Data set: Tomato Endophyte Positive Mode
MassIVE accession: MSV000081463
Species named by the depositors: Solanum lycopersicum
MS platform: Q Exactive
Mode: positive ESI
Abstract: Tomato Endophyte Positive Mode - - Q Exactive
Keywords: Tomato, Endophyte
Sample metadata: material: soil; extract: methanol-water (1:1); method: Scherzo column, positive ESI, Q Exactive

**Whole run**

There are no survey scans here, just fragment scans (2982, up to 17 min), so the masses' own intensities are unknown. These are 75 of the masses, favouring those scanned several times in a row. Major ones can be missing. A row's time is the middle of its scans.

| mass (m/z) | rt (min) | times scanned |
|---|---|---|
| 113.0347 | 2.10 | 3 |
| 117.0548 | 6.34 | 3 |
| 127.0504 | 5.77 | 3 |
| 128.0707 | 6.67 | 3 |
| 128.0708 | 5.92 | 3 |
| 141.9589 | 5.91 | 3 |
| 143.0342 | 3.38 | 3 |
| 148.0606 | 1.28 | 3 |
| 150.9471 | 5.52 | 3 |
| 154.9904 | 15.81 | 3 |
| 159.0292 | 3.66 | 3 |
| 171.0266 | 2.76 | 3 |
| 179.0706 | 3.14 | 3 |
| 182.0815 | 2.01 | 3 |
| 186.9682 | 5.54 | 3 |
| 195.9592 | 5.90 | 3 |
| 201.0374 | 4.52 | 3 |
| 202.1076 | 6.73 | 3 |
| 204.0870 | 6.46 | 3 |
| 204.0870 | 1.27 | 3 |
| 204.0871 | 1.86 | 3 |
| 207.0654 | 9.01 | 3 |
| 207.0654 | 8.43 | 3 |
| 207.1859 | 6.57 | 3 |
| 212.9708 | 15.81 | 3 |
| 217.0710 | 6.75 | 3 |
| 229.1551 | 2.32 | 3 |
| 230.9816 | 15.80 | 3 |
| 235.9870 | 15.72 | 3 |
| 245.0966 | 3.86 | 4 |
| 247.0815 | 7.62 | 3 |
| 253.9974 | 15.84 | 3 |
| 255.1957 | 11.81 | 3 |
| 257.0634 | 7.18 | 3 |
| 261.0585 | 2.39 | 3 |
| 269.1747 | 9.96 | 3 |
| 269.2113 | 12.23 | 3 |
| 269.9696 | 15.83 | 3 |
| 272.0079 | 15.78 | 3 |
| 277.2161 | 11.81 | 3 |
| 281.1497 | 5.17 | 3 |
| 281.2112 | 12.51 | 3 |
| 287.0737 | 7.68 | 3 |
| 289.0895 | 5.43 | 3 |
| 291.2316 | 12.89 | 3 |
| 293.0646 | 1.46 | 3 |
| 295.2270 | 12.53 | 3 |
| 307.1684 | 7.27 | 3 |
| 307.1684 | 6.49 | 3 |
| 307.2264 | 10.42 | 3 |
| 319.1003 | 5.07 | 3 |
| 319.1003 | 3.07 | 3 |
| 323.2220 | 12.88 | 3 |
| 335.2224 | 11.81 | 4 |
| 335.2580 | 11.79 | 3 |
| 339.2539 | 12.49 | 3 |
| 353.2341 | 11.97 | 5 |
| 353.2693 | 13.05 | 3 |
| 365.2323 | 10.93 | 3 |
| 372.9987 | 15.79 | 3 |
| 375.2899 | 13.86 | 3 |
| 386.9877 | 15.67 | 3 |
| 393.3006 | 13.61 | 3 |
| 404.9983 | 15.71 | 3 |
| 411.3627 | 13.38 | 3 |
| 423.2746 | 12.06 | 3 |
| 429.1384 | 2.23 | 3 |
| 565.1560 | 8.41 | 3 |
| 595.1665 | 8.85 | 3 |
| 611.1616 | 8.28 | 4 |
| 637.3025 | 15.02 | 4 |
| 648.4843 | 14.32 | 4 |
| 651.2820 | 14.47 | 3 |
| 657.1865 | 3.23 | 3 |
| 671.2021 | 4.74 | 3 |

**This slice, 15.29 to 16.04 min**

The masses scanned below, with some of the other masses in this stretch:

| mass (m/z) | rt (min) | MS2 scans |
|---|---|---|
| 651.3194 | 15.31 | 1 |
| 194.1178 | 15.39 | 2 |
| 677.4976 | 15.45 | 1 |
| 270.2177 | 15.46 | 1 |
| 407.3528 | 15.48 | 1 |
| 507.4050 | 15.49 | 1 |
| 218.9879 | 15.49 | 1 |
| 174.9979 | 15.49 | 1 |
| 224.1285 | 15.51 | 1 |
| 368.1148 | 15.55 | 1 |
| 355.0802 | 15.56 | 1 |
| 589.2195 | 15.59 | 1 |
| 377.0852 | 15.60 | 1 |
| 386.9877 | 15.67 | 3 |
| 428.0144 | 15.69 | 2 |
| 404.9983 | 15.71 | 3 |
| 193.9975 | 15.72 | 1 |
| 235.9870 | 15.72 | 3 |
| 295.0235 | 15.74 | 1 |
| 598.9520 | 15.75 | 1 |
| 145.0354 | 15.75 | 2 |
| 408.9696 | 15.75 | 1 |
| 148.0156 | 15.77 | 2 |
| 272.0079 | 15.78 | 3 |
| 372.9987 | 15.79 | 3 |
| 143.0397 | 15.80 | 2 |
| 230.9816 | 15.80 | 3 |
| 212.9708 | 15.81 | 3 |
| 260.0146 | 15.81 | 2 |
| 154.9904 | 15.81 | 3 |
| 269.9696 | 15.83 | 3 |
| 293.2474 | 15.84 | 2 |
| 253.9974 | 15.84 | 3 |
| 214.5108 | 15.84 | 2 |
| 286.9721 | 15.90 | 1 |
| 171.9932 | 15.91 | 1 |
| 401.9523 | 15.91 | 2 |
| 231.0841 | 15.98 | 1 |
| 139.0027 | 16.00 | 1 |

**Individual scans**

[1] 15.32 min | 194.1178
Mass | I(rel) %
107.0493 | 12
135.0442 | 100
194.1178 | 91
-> Composition C11H16NO2+; not identified further. (p = 0.99).
Annotated peaks:
107.0493 C7H7O+ loss of C4H9NO
135.0442 C8H7O2+ loss of C3H9N
194.1178 C11H16NO2+ precursor

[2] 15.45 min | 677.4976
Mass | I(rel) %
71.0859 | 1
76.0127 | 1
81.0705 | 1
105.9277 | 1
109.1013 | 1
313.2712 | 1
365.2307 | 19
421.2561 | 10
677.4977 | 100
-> Ion formula probably C38H70NaO8+. (p = 0.67).
Annotated peaks:
71.0859 C5H11+
109.1013 C8H13+
365.2307 C19H34NaO5+
421.2561 C22H38NaO6+
677.4977 C38H70NaO8+ precursor

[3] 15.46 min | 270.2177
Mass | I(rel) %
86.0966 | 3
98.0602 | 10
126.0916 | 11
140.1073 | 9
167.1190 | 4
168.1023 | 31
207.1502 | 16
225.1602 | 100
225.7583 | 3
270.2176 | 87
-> Ion C14H28N3O2+, likely [M+H]+ of C14H27N3O2; structure open. (p = 0.90).
Annotated peaks:
98.0602 C5H8NO+
126.0916 C7H12NO+
140.1073 C8H14NO+
168.1023 C9H14NO2+
207.1502 C12H19N2O+
225.1602 C12H21N2O2+ loss of C2H7N
270.2176 C14H28N3O2+ precursor

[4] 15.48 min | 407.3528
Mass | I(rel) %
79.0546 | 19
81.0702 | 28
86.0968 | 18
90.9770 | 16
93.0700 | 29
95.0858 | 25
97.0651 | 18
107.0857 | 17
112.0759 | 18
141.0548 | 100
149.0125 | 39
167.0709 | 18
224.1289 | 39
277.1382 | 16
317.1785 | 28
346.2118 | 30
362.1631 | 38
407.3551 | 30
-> Fragments with one fitting formula: 141.0548 C7H9O3+, 112.0759 C6H10NO+, 107.0857 C8H11+, 97.0651 C6H9O+, 95.0858 C7H11+, 93.0700 C7H9+, 86.0968 C5H12N+, 81.0702 C6H9+, 79.0546 C6H7+. Possible markers: 86.0968 (leucine or isoleucine immonium).

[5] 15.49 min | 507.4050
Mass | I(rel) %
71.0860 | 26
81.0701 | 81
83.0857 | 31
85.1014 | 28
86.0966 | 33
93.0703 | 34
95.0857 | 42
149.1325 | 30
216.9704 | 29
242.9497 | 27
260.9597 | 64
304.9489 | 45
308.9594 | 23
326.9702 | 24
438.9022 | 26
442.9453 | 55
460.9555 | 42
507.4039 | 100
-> Fragments with one fitting formula: 149.1325 C11H17+, 95.0857 C7H11+, 93.0703 C7H9+, 86.0966 C5H12N+, 85.1014 C6H13+, 83.0857 C6H11+, 81.0701 C6H9+, 71.0860 C5H11+. Possible markers: 86.0966 (leucine or isoleucine immonium).

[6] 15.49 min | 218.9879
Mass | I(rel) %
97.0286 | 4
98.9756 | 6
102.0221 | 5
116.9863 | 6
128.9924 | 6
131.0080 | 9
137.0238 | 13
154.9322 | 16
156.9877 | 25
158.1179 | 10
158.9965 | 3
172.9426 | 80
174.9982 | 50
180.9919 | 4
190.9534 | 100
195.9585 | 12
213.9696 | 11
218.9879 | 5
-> Likely inorganic or metal-containing ion. (p = 0.80)

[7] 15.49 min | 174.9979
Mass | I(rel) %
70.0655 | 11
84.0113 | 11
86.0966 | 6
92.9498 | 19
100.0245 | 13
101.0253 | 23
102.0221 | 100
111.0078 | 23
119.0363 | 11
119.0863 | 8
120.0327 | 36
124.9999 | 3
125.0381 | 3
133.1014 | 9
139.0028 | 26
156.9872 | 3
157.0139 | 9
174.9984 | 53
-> Likely calcium adduct ion: CaC4H9NO2S+. (p = 0.55)

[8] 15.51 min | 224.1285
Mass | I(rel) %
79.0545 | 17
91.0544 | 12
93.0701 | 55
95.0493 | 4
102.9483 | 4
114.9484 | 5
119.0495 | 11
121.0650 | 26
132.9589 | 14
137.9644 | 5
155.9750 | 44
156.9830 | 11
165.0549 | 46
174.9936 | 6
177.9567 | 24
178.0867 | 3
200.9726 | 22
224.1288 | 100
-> Composition C12H18NO3+; not identified further. (p = 1.00).
Annotated peaks:
79.0545 C6H7+
91.0544 C7H7+
93.0701 C7H9+
95.0493 C6H7O+
119.0495 C8H7O+
121.0650 C8H9O+
165.0549 C9H9O3+ loss of C3H9N
178.0867 C10H12NO2+ loss of C2H6O
224.1288 C12H18NO3+ precursor

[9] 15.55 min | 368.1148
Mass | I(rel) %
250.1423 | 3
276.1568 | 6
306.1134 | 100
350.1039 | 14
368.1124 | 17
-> Ranked ion formulas (unconfirmed): C15H23NNaO6S+ 0.14. Precursor loses H2O to 350.1039.

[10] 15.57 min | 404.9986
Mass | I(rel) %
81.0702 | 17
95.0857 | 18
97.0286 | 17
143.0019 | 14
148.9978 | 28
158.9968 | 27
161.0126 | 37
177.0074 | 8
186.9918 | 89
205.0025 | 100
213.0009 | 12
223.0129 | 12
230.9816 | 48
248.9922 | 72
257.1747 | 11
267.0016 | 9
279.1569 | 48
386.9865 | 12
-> Ranked ion formulas (unconfirmed): C15H11NaO10P+ 0.54. Top candidate: [M+Na]+ of C15H11O10P. Under C15H11NaO10P+: fragment formulas: 386.9865 C15H9NaO9P+, 248.9922 C9H7NaO5P+, 230.9816 C9H5NaO4P+, 213.0009 C6H6NaO7+, 205.0025 C8H7NaO3P+, 97.0286 C5H5O2+.

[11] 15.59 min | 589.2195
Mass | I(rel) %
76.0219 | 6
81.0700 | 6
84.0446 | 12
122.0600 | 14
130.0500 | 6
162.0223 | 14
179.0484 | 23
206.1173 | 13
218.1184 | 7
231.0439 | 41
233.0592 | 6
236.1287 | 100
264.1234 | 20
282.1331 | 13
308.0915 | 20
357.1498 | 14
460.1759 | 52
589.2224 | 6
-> Precursor loses C5H7NO3 to 460.1759. Fragments with one fitting formula: 130.0500 C5H8NO3+, 84.0446 C4H6NO+, 81.0700 C6H9+.

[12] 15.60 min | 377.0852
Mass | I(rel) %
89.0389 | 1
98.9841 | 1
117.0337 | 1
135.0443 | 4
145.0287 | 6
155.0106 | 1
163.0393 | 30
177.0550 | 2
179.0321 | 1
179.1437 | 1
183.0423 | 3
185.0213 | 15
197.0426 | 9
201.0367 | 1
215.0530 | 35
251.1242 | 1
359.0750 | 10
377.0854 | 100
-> [M+Na]+, C16H18O9, O=C(C=Cc1ccc(O)c(O)c1)OC1CC(O)(C(=O)O)CC(O)C1O, Chlorogenic Acid [level 2] No standard was run, so an isomer is possible. (Organooxygen compounds).
Annotated peaks:
163.0393 C9H7O3+ caffeoyl acylium
185.0213 C9H6NaO3+
197.0426 C7H10NaO5+
215.0530 C7H12NaO6+
359.0750 C16H16NaO8+ loss of H2O
377.0854 C16H18NaO9+ precursor

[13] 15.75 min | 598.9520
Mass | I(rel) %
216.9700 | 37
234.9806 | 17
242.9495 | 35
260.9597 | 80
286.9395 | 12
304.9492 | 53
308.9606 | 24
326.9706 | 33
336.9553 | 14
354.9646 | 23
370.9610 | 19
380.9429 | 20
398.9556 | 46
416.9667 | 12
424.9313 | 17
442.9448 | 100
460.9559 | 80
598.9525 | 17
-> Likely inorganic or metal-containing ion. (p = 0.80)

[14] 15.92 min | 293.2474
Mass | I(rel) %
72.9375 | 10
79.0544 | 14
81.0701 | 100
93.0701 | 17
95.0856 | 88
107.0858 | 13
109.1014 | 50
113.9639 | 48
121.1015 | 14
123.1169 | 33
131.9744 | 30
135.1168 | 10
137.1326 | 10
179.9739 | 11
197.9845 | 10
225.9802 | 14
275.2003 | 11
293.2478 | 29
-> Ion C19H33O2+, likely [M+H]+ of C19H32O2; structure open. (p = 0.90). Likely class: Fatty Acyls.
Annotated peaks:
79.0544 C6H7+
81.0701 C6H9+
93.0701 C7H9+
95.0856 C7H11+
107.0858 C8H11+
109.1014 C8H13+
121.1015 C9H13+
123.1169 C9H15+
135.1168 C10H15+
137.1326 C10H17+
293.2478 C19H33O2+ precursor

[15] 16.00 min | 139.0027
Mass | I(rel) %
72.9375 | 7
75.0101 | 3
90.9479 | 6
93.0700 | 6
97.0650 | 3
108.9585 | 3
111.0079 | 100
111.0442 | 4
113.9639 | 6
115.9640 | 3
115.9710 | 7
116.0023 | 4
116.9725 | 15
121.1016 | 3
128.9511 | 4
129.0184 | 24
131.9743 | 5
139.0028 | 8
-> Composition C6H3O4+; not identified further. (p = 0.96).
Annotated peaks:
111.0079 C5H3O3+ loss of CO
139.0028 C6H3O4+ precursor

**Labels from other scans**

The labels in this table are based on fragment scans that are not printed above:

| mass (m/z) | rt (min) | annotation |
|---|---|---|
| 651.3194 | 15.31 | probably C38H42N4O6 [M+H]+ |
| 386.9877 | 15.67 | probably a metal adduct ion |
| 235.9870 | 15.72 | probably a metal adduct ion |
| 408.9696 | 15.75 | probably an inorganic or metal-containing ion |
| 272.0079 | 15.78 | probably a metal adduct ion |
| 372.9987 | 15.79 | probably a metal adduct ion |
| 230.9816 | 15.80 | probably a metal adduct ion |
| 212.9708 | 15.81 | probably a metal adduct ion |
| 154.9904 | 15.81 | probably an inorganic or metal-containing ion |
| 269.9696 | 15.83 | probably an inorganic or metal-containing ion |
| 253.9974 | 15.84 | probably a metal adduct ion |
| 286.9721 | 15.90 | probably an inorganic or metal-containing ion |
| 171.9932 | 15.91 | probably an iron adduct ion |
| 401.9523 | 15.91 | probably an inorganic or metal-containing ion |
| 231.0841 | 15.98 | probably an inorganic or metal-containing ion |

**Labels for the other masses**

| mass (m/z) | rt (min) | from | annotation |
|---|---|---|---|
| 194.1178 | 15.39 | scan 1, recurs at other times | C11H16NO2+ (perhaps background, or a peak's tail) |
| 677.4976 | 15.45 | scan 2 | tentatively C38H70NaO8+ |
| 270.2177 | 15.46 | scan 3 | probably C14H27N3O2 [M+H]+ |
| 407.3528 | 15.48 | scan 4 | unknown |
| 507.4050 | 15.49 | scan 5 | unknown |
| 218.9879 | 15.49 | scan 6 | probably an inorganic or metal-containing ion |
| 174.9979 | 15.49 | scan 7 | probably a calcium adduct ion |
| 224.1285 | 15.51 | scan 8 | C12H18NO3+ |
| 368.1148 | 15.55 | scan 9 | unknown |
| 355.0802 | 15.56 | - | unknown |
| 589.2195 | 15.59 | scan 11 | unknown |
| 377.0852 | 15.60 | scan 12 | putatively Chlorogenic Acid, C16H18O9 [M+Na]+ |
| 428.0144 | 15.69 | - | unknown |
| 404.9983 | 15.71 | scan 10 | unknown |
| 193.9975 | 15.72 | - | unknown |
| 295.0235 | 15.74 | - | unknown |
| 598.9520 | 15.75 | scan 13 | probably an inorganic or metal-containing ion |
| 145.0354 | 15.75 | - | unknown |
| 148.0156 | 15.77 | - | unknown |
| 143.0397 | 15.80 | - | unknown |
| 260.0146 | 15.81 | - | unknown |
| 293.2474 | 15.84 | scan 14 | probably C19H32O2 [M+H]+ |
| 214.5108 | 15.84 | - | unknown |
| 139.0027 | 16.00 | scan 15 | C6H3O4+ |